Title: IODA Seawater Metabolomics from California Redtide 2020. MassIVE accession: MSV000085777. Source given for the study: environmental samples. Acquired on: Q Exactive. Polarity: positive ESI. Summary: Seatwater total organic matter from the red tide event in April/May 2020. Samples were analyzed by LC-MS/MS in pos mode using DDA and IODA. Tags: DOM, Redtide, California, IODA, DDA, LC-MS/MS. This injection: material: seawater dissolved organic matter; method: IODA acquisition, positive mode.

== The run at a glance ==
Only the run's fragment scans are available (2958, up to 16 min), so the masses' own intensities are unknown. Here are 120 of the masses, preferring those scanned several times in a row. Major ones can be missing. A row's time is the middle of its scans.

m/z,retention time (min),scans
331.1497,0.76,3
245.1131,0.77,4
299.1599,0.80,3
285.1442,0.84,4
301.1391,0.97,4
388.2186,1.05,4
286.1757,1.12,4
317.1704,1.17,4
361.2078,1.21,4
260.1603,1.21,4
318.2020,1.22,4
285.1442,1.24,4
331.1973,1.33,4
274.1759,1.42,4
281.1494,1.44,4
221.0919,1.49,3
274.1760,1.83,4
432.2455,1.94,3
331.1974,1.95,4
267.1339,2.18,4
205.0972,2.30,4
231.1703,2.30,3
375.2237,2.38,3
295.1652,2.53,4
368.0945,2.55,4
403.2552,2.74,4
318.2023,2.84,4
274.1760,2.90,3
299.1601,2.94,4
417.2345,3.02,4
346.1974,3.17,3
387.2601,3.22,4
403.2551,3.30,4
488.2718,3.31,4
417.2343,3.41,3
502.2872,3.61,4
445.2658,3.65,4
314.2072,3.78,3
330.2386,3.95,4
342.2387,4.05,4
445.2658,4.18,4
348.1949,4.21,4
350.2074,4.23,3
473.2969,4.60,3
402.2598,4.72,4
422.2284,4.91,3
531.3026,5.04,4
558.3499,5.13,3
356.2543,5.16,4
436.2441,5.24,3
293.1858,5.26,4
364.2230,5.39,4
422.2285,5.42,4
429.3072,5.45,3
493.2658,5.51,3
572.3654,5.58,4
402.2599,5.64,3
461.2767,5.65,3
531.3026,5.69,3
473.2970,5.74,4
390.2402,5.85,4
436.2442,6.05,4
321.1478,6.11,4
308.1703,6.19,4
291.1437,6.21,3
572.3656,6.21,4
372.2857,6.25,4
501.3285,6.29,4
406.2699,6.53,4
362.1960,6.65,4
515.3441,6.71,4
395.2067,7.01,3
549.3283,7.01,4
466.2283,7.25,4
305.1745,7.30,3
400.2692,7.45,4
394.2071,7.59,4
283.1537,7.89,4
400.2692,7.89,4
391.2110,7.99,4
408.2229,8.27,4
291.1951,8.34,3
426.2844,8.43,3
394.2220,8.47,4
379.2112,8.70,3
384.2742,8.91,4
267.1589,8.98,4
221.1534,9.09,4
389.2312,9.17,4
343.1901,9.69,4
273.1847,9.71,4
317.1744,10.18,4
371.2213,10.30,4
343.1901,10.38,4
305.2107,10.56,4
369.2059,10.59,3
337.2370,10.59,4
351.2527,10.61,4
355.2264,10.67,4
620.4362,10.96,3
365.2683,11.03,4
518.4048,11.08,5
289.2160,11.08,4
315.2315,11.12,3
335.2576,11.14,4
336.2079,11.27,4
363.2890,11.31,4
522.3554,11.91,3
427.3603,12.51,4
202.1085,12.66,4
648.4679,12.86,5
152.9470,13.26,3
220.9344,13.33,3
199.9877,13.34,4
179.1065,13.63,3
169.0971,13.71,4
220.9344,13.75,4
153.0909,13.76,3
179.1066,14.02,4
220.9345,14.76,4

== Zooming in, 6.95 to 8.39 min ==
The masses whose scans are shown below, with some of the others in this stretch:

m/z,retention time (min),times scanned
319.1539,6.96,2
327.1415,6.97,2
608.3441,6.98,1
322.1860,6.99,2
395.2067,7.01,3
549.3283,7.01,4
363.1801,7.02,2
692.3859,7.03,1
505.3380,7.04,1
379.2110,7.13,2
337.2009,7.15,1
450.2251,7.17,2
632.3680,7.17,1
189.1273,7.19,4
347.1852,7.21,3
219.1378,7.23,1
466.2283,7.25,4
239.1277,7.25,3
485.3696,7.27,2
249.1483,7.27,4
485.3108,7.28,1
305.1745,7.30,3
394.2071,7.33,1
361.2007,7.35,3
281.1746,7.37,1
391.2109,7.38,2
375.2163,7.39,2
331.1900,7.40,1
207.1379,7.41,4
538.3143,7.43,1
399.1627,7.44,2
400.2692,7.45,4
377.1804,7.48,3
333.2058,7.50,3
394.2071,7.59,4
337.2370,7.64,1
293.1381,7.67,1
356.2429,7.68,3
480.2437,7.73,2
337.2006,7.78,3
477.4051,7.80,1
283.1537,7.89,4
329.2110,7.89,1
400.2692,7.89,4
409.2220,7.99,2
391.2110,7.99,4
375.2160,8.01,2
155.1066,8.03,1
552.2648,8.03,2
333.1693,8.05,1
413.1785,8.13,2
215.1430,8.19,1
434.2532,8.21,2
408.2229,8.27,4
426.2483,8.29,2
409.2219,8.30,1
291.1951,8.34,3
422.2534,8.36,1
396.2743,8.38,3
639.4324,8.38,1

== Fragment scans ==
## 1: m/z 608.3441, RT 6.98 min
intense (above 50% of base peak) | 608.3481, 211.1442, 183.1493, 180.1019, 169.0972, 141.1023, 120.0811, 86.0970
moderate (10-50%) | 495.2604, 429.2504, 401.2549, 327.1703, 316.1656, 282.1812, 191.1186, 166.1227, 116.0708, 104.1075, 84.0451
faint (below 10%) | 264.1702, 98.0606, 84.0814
By mass alone: 169.0972 C8H13N2O2+, 166.1227 C10H16NO+, 141.1023 C7H13N2O+, 120.0811 C8H10N+, 116.0708 C5H10NO2+, 104.1075 C5H14NO+, 98.0606 C5H8NO+, 86.0970 C5H12N+. Often a marker: 120.0811 (phenylalanine immonium), 104.1075 (choline), 86.0970 (leucine or isoleucine immonium); isomers are possible. Tentative formulas, best first: C33H46N5O6+, score 0.12. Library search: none.

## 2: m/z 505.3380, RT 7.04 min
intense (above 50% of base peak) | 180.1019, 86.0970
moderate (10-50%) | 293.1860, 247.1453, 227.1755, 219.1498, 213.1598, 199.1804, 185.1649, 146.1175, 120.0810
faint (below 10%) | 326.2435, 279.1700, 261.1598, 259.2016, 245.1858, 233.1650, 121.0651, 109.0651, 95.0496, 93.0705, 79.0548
Ion C27H45N4O5+, likely [M+H]+ of C27H44N4O5; structure open. (p = 0.99).
Assigned peaks:
  326.2435: C17H32N3O3+
  293.1860: C16H25N2O3+
  279.1700: C15H23N2O3+
  261.1598: C15H21N2O2+
  259.2016: C13H27N2O3+
  247.1453: C14H19N2O2+
  233.1650: C14H21N2O+
  227.1755: C12H23N2O2+
  219.1498: C13H19N2O+
  213.1598: C11H21N2O2+
  199.1804: C11H23N2O+
  185.1649: C10H21N2O+
  180.1019: C10H14NO2+
  146.1175: C7H16NO2+
  120.0810: C8H10N+
  109.0651: C7H9O+
  93.0705: C7H9+
  86.0970: C5H12N+
Candidates for C27H44N4O5 [M+H]+, with the chance of each:
  COC(=O)C(Cc1ccccc1)NC(=O)C(CC(C)C)NC(=O)C(CC(C)C)NC(=O)C(N)C(C)C (in silico): 0.06
  COC(=O)C(Cc1ccccc1)NC(=O)C(CC(C)C)NC(=O)C(NC(=O)C(N)CC(C)C)C(C)C (in silico): 0.04
  other: 0.90

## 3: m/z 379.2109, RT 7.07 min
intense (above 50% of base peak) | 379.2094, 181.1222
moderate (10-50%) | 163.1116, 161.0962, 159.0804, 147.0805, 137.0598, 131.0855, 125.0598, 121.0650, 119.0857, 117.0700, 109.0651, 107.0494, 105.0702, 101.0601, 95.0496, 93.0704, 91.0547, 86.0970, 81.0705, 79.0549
By mass alone: 163.1116 C11H15O+, 159.0804 C11H11O+, 137.0598 C8H9O2+, 131.0855 C10H11+, 125.0598 C7H9O2+, 121.0650 C8H9O+, 119.0857 C9H11+, 117.0700 C9H9+, 109.0651 C7H9O+, 107.0494 C7H7O+, 105.0702 C8H9+, 101.0601 C5H9O2+, 95.0496 C6H7O+, 93.0704 C7H9+, 91.0547 C7H7+, 86.0970 C5H12N+. Often a marker: 91.0547 (benzyl or tropylium), 86.0970 (leucine or isoleucine immonium); isomers are possible. No formula scored well. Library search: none.

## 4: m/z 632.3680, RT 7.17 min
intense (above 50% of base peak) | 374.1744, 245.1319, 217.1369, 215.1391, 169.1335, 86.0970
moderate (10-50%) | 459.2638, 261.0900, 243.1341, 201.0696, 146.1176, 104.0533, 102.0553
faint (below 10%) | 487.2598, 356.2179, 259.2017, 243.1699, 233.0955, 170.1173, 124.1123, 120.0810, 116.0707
Ion formula probably C29H54N5O8S+. (p = 0.60).
Assigned peaks:
  487.2598: C22H39N4O6S+
  459.2638: C21H39N4O5S+
  374.1744: C16H28N3O5S+
  356.2179: C17H30N3O5+
  259.2017: C13H27N2O3+
  243.1699: C12H23N2O3+
  243.1341: C11H19N2O4+
  217.1369: C10H21N2OS+
  215.1391: C10H19N2O3+
  170.1173: C9H16NO2+
  169.1335: C9H17N2O+
  146.1176: C7H16NO2+
  124.1123: C8H14N+
  120.0810: C8H10N+
  116.0707: C5H10NO2+
  104.0533: C4H10NS+
  102.0553: C4H8NO2+
  86.0970: C5H12N+
Candidates for C29H53N5O8S [M+H]+, with the chance of each:
  CCC(C)C(NC(=O)C(CC(C)C)NC(=O)C(N)CCC(=O)O)C(=O)NC(C(=O)NC(CCSC)C(=O)OC)C(C)CC (in silico): 0.10
  other: 0.90

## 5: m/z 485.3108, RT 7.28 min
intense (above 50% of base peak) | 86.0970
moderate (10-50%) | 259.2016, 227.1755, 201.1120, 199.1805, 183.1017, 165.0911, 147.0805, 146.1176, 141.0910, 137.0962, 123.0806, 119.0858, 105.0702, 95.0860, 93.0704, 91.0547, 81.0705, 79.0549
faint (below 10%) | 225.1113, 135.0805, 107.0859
By mass alone: 165.0911 C10H13O2+, 146.1176 C7H16NO2+, 141.0910 C8H13O2+, 137.0962 C9H13O+, 135.0805 C9H11O+, 123.0806 C8H11O+, 119.0858 C9H11+, 107.0859 C8H11+, 105.0702 C8H9+, 95.0860 C7H11+, 93.0704 C7H9+, 91.0547 C7H7+, 86.0970 C5H12N+. Often a marker: 86.0970 (leucine or isoleucine immonium); isomers are possible. No formula scored well. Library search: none.

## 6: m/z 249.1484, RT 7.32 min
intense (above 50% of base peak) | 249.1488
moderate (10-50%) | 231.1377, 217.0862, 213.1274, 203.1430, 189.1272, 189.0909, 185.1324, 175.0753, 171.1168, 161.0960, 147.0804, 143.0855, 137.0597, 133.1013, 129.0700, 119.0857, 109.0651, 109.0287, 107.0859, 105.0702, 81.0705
Ion formula C15H21O3+; adduct and structure open. (p = 1.00).
Assigned peaks:
  249.1488: C15H21O3+ (precursor)
  231.1377: C15H19O2+
  213.1274: C15H17O+
  203.1430: C14H19O+
  189.1272: C13H17O+
  189.0909: C12H13O2+
  185.1324: C14H17+
  175.0753: C11H11O2+
  171.1168: C13H15+
  161.0960: C11H13O+
  147.0804: C10H11O+
  143.0855: C11H11+
  137.0597: C8H9O2+
  133.1013: C10H13+
  129.0700: C10H9+
  119.0857: C9H11+
  109.0651: C7H9O+
  109.0287: C6H5O2+
  107.0859: C8H11+
  105.0702: C8H9+
  81.0705: C6H9+

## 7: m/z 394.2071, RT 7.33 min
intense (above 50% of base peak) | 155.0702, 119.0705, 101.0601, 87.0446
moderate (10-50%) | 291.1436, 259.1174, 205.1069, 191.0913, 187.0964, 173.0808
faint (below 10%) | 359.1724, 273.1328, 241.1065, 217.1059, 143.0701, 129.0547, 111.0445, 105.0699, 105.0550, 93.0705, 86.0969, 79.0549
Ion C17H32NO9+, likely [M+NH4]+ of C17H28O9; structure open. (p = 0.99). Class: Carboxylic acids and derivatives.
Assigned peaks:
  291.1436: C13H23O7+
  259.1174: C12H19O6+
  205.1069: C9H17O5+
  191.0913: C8H15O5+
  187.0964: C9H15O4+
  173.0808: C8H13O4+
  155.0702: C8H11O3+
  119.0705: C5H11O3+
  105.0550: C4H9O3+
  101.0601: C5H9O2+
  87.0446: C4H7O2+

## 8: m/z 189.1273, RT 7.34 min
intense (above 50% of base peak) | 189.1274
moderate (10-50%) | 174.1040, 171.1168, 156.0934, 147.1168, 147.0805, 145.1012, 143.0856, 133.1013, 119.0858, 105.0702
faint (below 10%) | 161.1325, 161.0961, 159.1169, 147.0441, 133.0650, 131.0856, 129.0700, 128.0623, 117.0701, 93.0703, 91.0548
Ion formula C13H17O+; adduct and structure open. (p = 1.00).
Assigned peaks:
  189.1274: C13H17O+ (precursor)
  174.1040: C12H14O+•
  171.1168: C13H15+
  161.1325: C12H17+
  161.0961: C11H13O+
  159.1169: C12H15+
  156.0934: C12H12+•
  147.1168: C11H15+
  147.0805: C10H11O+
  145.1012: C11H13+
  143.0856: C11H11+
  133.1013: C10H13+
  133.0650: C9H9O+
  131.0856: C10H11+
  129.0700: C10H9+
  119.0858: C9H11+
  117.0701: C9H9+
  105.0702: C8H9+
  93.0703: C7H9+
  91.0548: C7H7+

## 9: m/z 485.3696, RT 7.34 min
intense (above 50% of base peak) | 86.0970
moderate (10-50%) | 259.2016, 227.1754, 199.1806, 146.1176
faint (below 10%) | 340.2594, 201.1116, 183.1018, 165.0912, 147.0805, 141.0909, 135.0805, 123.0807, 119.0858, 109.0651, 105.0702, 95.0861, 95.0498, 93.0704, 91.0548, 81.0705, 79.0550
Ion C25H49N4O5+, likely [M+H]+ of C25H48N4O5; structure open. (p = 0.95). Class: Polypeptides.
Assigned peaks:
  340.2594: C18H34N3O3+
  259.2016: C13H27N2O3+
  227.1754: C12H23N2O2+
  201.1116: C10H17O4+
  199.1806: C11H23N2O+
  183.1018: C10H15O3+
  146.1176: C7H16NO2+
  123.0807: C8H11O+
  119.0858: C9H11+
  93.0704: C7H9+
  91.0548: C7H7+
  86.0970: C5H12N+
Candidates for C25H48N4O5 [M+H]+, with the chance of each:
  COC(=O)C(CC(C)C)NC(=O)C(CC(C)C)NC(=O)C(CC(C)C)NC(=O)C(N)CC(C)C: 0.34
  other: 0.66

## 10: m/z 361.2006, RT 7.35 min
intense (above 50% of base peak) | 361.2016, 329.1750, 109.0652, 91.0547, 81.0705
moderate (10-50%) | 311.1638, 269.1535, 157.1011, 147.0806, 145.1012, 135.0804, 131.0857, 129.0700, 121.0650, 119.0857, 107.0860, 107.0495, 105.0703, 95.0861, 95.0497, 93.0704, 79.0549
Ion formula C21H29O5+; adduct and structure open. (p = 1.00).
Assigned peaks:
  361.2016: C21H29O5+ (precursor)
  329.1750: C20H25O4+
  311.1638: C20H23O3+
  269.1535: C18H21O2+
  157.1011: C12H13+
  147.0806: C10H11O+
  145.1012: C11H13+
  135.0804: C9H11O+
  131.0857: C10H11+
  129.0700: C10H9+
  121.0650: C8H9O+
  119.0857: C9H11+
  109.0652: C7H9O+
  107.0860: C8H11+
  107.0495: C7H7O+
  105.0703: C8H9+
  95.0861: C7H11+
  95.0497: C6H7O+
  93.0704: C7H9+
  91.0547: C7H7+
  81.0705: C6H9+
  79.0549: C6H7+

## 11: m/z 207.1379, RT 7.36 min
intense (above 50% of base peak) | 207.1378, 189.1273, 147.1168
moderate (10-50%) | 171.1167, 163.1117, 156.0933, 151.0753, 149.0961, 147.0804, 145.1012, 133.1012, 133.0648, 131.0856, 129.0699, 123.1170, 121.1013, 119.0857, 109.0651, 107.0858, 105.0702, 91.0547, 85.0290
Ion C13H19O2+, likely [M+H]+ of C13H18O2; structure open. (p = 0.77).
Assigned peaks:
  207.1378: C13H19O2+ (precursor)
  189.1273: C13H17O+
  171.1167: C13H15+
  163.1117: C11H15O+
  156.0933: C12H12+•
  151.0753: C9H11O2+
  149.0961: C10H13O+
  147.1168: C11H15+
  147.0804: C10H11O+
  145.1012: C11H13+
  133.1012: C10H13+
  133.0648: C9H9O+
  131.0856: C10H11+
  129.0699: C10H9+
  123.1170: C9H15+
  121.1013: C9H13+
  119.0857: C9H11+
  109.0651: C7H9O+
  107.0858: C8H11+
  105.0702: C8H9+
  91.0547: C7H7+
  85.0290: C4H5O2+

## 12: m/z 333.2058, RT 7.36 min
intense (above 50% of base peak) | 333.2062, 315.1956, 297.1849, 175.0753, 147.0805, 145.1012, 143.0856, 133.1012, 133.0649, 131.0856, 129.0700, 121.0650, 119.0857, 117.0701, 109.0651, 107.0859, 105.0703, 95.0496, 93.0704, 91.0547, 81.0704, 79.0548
Ion formula C20H29O4+; adduct and structure open. (p = 1.00).
Assigned peaks:
  333.2062: C20H29O4+ (precursor)
  315.1956: C20H27O3+
  297.1849: C20H25O2+
  175.0753: C11H11O2+
  147.0805: C10H11O+
  145.1012: C11H13+
  143.0856: C11H11+
  133.1012: C10H13+
  133.0649: C9H9O+
  131.0856: C10H11+
  129.0700: C10H9+
  121.0650: C8H9O+
  119.0857: C9H11+
  117.0701: C9H9+
  109.0651: C7H9O+
  107.0859: C8H11+
  105.0703: C8H9+
  95.0496: C6H7O+
  93.0704: C7H9+
  91.0547: C7H7+
  81.0704: C6H9+
  79.0548: C6H7+

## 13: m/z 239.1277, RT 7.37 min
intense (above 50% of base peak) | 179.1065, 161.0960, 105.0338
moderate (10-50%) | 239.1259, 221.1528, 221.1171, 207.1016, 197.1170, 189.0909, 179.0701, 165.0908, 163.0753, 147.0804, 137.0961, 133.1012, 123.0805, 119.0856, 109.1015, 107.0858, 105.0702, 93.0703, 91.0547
Ion C13H19O4+, likely [M+H]+ of C13H18O4; structure open. (p = 0.84).
Assigned peaks:
  239.1259: C13H19O4+ (precursor)
  221.1171: C13H17O3+
  207.1016: C12H15O3+
  197.1170: C11H17O3+
  189.0909: C12H13O2+
  179.1065: C11H15O2+
  179.0701: C10H11O3+
  165.0908: C10H13O2+
  163.0753: C10H11O2+
  161.0960: C11H13O+
  147.0804: C10H11O+
  137.0961: C9H13O+
  133.1012: C10H13+
  123.0805: C8H11O+
  119.0856: C9H11+
  109.1015: C8H13+
  107.0858: C8H11+
  105.0702: C8H9+
  105.0338: C7H5O+
  93.0703: C7H9+
  91.0547: C7H7+

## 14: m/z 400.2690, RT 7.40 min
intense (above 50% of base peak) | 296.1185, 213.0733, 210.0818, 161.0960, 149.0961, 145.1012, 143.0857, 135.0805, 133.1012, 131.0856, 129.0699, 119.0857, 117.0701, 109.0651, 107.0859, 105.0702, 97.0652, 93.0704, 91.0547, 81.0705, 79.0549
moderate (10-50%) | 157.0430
Ion formula probably C21H38NO6+. (p = 0.79).
Assigned peaks:
  161.0960: C11H13O+
  149.0961: C10H13O+
  145.1012: C11H13+
  143.0857: C11H11+
  135.0805: C9H11O+
  133.1012: C10H13+
  131.0856: C10H11+
  129.0699: C10H9+
  119.0857: C9H11+
  117.0701: C9H9+
  109.0651: C7H9O+
  107.0859: C8H11+
  105.0702: C8H9+
  97.0652: C6H9O+
  93.0704: C7H9+
  91.0547: C7H7+
  81.0705: C6H9+
  79.0549: C6H7+

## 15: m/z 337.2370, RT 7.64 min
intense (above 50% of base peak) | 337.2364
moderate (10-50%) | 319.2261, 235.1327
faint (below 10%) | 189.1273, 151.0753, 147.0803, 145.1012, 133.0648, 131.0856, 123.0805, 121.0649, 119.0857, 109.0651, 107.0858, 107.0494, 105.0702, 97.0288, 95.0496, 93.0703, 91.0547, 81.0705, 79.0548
Ion formula C20H33O4+; adduct and structure open. (p = 0.98).
Assigned peaks:
  337.2364: C20H33O4+ (precursor)
  235.1327: C14H19O3+
  189.1273: C13H17O+
  151.0753: C9H11O2+
  147.0803: C10H11O+
  145.1012: C11H13+
  133.0648: C9H9O+
  131.0856: C10H11+
  123.0805: C8H11O+
  121.0649: C8H9O+
  119.0857: C9H11+
  109.0651: C7H9O+
  107.0858: C8H11+
  107.0494: C7H7O+
  105.0702: C8H9+
  97.0288: C5H5O2+
  95.0496: C6H7O+
  93.0703: C7H9+
  91.0547: C7H7+
  81.0705: C6H9+
  79.0548: C6H7+

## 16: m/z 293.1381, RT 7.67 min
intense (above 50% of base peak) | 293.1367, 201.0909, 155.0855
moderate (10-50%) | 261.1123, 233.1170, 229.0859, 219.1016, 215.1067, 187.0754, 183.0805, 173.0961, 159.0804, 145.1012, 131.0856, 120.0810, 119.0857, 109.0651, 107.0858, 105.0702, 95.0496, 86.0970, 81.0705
Precursor loses CH4O to 261.1123, C2H4O2 to 233.1170, C6H10O5 to 131.0856. By mass alone: 155.0855 C12H11+, 145.1012 C11H13+, 131.0856 C10H11+, 120.0810 C8H10N+, 119.0857 C9H11+, 109.0651 C7H9O+, 107.0858 C8H11+, 105.0702 C8H9+, 95.0496 C6H7O+, 86.0970 C5H12N+. Often a marker: 120.0810 (phenylalanine immonium), 86.0970 (leucine or isoleucine immonium); isomers are possible. No formula scored well. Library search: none.

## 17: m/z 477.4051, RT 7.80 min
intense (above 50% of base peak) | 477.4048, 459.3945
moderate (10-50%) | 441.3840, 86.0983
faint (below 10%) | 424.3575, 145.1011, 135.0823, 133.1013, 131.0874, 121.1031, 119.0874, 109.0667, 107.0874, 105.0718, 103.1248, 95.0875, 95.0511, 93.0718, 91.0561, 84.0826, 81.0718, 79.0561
Precursor loses H2O to 459.3945, 2 H2O to 441.3840. By mass alone: 145.1011 C11H13+, 133.1013 C10H13+. No formula scored well. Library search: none.

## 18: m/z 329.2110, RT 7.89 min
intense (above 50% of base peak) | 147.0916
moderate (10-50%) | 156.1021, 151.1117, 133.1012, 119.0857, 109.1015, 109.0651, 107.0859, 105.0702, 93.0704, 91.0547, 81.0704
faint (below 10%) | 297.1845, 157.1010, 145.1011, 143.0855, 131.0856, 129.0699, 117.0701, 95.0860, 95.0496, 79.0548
Ion C21H29O3+, likely [M+H]+ of C21H28O3; structure open. (p = 0.85).
Assigned peaks:
  297.1845: C20H25O2+
  157.1010: C12H13+
  151.1117: C10H15O+
  145.1011: C11H13+
  143.0855: C11H11+
  133.1012: C10H13+
  131.0856: C10H11+
  129.0699: C10H9+
  119.0857: C9H11+
  117.0701: C9H9+
  109.1015: C8H13+
  109.0651: C7H9O+
  107.0859: C8H11+
  105.0702: C8H9+
  95.0860: C7H11+
  95.0496: C6H7O+
  93.0704: C7H9+
  91.0547: C7H7+
  81.0704: C6H9+
  79.0548: C6H7+
Candidates for C21H28O3 [M+H]+, with the chance of each:
  Pyrethrin I, C=CC=CCC1=C(C)C(OC(=O)C2C(C=C(C)C)C2(C)C)CC1=O: 0.13
  COC1(C)C=C(C)C(C=CC(C)=CC=CC(C)=CC(=O)O)C(C)=C1: 0.07
  COC(=O)C=C(C)C=CC=C(C)C=CC1=C(C)C(=O)CCC1(C)C: 0.04
  Segesterone, C=C1CC2C3CCC4=CC(=O)CCC4C3CCC2(C)C1(O)C(C)=O: 0.03
  other: 0.73

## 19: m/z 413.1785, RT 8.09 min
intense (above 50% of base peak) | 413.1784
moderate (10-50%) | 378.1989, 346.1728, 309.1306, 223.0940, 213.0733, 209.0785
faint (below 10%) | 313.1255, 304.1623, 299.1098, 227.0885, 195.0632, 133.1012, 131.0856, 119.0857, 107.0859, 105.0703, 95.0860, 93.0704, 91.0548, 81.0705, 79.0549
Ion C18H30NaO9+, likely [M+Na]+ of C18H30O9; structure open. (p = 0.88).
Assigned peaks:
  413.1784: C18H30NaO9+ (precursor)
  313.1255: C13H22NaO7+
  309.1306: C14H22NaO6+
  299.1098: C12H20NaO7+
  227.0885: C9H16NaO5+
  223.0940: C10H16NaO4+
  213.0733: C8H14NaO5+
  209.0785: C9H14NaO4+
  195.0632: C8H12NaO4+
  133.1012: C10H13+
  131.0856: C10H11+
  119.0857: C9H11+
  107.0859: C8H11+
  105.0703: C8H9+
  95.0860: C7H11+
  93.0704: C7H9+
  91.0548: C7H7+
  81.0705: C6H9+
  79.0549: C6H7+

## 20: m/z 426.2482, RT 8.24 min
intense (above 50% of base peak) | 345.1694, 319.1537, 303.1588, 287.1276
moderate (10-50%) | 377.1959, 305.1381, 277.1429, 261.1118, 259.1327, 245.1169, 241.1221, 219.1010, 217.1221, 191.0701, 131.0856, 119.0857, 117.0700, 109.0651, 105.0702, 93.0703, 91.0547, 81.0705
Ion C22H36NO7+, likely [M+NH4]+ of C22H32O7; structure open. Much of the strong signal is not assigned to this ion.

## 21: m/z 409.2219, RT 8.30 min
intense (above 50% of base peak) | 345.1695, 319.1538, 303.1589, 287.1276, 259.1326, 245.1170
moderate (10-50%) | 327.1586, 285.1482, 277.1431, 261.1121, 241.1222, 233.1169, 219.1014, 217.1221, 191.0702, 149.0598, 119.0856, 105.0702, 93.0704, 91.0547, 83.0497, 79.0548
Elutes with scan 20, and together they fit one molecule, C22H32O7, as [M+NH4]+ there and [M+H]+ here. So this ion is probably C22H33O7+.
Assigned peaks:
  345.1695: C20H25O5+
  327.1586: C20H23O4+
  319.1538: C18H23O5+
  303.1589: C18H23O4+
  277.1431: C16H21O4+
  261.1121: C15H17O4+
  259.1326: C16H19O3+
  245.1170: C15H17O3+
  233.1169: C14H17O3+
  219.1014: C13H15O3+
  217.1221: C14H17O2+
  191.0702: C11H11O3+
  149.0598: C9H9O2+
  119.0856: C9H11+
  105.0702: C8H9+
  93.0704: C7H9+
  91.0547: C7H7+
  83.0497: C5H7O+
  79.0548: C6H7+

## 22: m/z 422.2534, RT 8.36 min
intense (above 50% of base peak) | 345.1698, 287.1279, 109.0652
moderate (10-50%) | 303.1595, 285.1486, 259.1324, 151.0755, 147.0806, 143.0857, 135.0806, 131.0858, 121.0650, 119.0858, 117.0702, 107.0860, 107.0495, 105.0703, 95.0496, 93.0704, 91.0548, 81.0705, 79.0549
Ion formula probably C23H36NO6+. This spectrum alone may not be enough to confirm it. (p = 0.56).
Assigned peaks:
  345.1698: C20H25O5+
  303.1595: C18H23O4+
  259.1324: C16H19O3+
  151.0755: C9H11O2+
  147.0806: C10H11O+
  143.0857: C11H11+
  135.0806: C9H11O+
  131.0858: C10H11+
  121.0650: C8H9O+
  119.0858: C9H11+
  117.0702: C9H9+
  109.0652: C7H9O+
  107.0860: C8H11+
  107.0495: C7H7O+
  105.0703: C8H9+
  95.0496: C6H7O+
  93.0704: C7H9+
  91.0548: C7H7+
  81.0705: C6H9+
  79.0549: C6H7+

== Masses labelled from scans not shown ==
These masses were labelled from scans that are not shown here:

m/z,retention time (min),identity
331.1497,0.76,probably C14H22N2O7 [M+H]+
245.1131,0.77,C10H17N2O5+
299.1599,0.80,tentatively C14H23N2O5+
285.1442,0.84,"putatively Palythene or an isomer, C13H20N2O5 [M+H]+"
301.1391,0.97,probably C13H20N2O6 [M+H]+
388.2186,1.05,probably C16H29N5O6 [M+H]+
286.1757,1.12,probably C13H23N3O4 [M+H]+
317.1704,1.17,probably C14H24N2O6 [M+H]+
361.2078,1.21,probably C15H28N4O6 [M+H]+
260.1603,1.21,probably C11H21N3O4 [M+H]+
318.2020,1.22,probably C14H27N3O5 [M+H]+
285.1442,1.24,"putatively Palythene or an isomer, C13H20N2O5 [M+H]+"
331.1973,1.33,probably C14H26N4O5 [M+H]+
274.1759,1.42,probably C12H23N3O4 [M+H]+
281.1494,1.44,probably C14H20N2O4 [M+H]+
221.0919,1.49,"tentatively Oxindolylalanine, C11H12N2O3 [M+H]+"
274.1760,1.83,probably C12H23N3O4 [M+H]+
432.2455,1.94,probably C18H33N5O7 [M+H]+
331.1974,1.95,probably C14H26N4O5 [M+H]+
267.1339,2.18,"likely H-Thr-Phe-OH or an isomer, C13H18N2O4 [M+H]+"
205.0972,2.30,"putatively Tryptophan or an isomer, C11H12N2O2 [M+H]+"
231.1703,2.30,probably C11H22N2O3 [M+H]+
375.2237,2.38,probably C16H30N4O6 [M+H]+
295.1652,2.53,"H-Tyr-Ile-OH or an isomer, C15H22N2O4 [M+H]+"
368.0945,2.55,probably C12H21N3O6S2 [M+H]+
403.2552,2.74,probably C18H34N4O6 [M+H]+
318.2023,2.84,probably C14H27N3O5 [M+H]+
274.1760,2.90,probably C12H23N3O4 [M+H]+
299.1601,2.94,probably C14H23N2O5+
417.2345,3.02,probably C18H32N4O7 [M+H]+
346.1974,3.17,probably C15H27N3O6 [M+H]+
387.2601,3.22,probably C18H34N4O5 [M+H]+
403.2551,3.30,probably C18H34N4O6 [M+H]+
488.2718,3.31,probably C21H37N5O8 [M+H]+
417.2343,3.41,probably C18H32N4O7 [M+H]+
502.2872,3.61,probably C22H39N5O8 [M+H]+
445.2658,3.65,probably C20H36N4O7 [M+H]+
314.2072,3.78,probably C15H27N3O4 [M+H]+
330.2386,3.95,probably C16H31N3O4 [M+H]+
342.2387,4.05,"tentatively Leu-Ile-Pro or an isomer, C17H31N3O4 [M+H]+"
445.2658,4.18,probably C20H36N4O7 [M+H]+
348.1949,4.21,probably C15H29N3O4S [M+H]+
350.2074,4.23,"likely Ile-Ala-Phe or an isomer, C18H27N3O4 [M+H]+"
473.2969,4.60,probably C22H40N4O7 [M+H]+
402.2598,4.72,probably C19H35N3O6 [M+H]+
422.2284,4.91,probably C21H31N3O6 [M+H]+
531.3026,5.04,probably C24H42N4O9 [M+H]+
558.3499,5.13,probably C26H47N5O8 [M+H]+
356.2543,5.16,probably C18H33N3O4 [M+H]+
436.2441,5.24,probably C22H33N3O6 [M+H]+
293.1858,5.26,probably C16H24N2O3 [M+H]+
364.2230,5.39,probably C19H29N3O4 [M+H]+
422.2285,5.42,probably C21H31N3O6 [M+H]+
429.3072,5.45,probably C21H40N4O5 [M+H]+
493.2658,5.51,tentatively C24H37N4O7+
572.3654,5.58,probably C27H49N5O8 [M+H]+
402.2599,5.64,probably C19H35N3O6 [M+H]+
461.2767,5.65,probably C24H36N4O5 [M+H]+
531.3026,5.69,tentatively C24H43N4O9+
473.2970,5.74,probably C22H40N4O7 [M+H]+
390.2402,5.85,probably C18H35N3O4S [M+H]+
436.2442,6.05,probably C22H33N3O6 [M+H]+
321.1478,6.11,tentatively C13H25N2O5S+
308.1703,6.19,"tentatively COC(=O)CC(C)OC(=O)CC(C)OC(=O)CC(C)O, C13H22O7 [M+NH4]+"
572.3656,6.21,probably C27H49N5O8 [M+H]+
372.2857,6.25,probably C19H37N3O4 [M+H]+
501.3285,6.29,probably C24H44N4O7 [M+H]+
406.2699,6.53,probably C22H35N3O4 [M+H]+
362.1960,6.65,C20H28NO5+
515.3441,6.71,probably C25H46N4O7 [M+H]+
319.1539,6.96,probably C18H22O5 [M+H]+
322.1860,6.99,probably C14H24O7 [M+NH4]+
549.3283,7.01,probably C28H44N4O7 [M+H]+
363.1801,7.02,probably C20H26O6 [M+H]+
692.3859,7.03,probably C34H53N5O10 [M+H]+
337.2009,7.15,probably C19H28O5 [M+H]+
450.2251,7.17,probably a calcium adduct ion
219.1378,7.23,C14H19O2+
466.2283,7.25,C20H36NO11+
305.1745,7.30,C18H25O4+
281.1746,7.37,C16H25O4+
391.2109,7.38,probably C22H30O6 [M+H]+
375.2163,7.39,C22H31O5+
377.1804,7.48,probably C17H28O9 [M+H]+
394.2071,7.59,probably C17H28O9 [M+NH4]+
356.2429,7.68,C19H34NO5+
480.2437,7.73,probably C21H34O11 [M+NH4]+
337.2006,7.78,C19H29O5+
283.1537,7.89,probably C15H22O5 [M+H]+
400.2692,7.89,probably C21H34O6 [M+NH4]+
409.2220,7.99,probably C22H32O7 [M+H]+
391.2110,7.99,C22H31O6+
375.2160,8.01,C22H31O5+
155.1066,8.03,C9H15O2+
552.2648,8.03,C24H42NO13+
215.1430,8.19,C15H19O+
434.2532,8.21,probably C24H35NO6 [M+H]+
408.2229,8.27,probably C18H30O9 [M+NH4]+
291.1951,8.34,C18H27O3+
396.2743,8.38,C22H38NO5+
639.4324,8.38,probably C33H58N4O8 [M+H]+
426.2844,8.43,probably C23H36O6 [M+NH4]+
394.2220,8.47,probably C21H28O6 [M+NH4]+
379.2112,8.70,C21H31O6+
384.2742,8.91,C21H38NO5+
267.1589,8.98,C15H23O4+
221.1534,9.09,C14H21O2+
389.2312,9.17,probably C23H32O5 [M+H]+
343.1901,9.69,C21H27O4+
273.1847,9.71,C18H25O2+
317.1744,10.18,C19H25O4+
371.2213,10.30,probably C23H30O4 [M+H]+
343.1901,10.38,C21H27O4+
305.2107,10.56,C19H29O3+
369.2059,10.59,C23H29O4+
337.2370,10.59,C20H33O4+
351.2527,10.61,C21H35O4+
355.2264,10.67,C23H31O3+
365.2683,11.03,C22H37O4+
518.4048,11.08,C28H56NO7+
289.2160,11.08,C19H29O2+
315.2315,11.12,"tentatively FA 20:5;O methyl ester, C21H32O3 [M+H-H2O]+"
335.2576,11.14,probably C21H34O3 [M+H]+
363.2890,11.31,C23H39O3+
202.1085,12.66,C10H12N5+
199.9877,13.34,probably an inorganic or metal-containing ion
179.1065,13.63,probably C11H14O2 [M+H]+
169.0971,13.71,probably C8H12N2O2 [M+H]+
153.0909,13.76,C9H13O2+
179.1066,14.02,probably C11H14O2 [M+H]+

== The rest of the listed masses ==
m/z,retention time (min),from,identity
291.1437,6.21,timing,probably [M+H]+ of the molecule that gives 308.1703 (tentatively COC(=O)CC(C)OC(=O)CC(C)OC(=O)CC(C)O)
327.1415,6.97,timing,probably [M+Na]+ of the molecule that gives 322.1860 (C14H24O7)
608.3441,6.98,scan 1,unknown
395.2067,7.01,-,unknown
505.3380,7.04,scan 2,probably C27H44N4O5 [M+H]+
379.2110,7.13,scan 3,unknown
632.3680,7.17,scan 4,tentatively C29H54N5O8S+
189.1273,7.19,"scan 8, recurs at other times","C13H17O+ (perhaps background, or a peak's tail)"
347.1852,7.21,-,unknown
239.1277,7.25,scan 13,probably C13H18O4 [M+H]+
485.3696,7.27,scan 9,probably C25H48N4O5 [M+H]+
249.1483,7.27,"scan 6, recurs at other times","C15H21O3+ (perhaps background, or a peak's tail)"
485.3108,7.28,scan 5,unknown
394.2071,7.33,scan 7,probably C17H28O9 [M+NH4]+
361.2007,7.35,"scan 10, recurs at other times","C21H29O5+ (perhaps background, or a peak's tail)"
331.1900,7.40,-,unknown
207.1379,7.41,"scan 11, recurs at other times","probably C13H18O2 [M+H]+ (perhaps background, or a peak's tail)"
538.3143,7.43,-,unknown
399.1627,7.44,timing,probably [M+Na]+ of the molecule that gives 377.1804 (C17H28O9)
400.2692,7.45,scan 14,tentatively C21H38NO6+
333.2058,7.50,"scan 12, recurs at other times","C20H29O4+ (perhaps background, or a peak's tail)"
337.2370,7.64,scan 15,C20H33O4+
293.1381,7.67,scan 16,unknown
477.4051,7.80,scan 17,unknown
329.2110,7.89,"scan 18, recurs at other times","probably C21H28O3 [M+H]+ (perhaps background, or a peak's tail)"
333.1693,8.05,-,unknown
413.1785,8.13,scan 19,probably C18H30O9 [M+Na]+
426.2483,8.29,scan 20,probably C22H32O7 [M+NH4]+ (the spectrum may be mixed)
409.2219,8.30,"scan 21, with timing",probably [M+H]+ of the molecule that gives 426.2483 (C22H32O7)
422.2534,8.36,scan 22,tentatively C23H36NO6+
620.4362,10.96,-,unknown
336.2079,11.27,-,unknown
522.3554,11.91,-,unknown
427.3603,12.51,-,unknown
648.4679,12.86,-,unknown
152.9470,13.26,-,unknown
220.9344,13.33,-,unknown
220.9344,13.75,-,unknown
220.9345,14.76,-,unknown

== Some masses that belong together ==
- At 6.19 min, 2 masses probably come from one molecule, tentatively COC(=O)CC(C)OC(=O)CC(C)OC(=O)CC(C)O (C13H22O7): 308.1703 [M+NH4]+ and 291.1437 [M+H]+.
- At 6.99 min, 2 masses probably come from one molecule, C14H24O7: 322.1860 [M+NH4]+ and 327.1415 [M+Na]+.
- At 7.48 min, 2 masses probably come from one molecule, C17H28O9: 377.1804 [M+H]+ and 399.1627 [M+Na]+.
- At 8.29 min, 2 masses probably come from one molecule, C22H32O7: 426.2483 [M+NH4]+ and 409.2219 [M+H]+.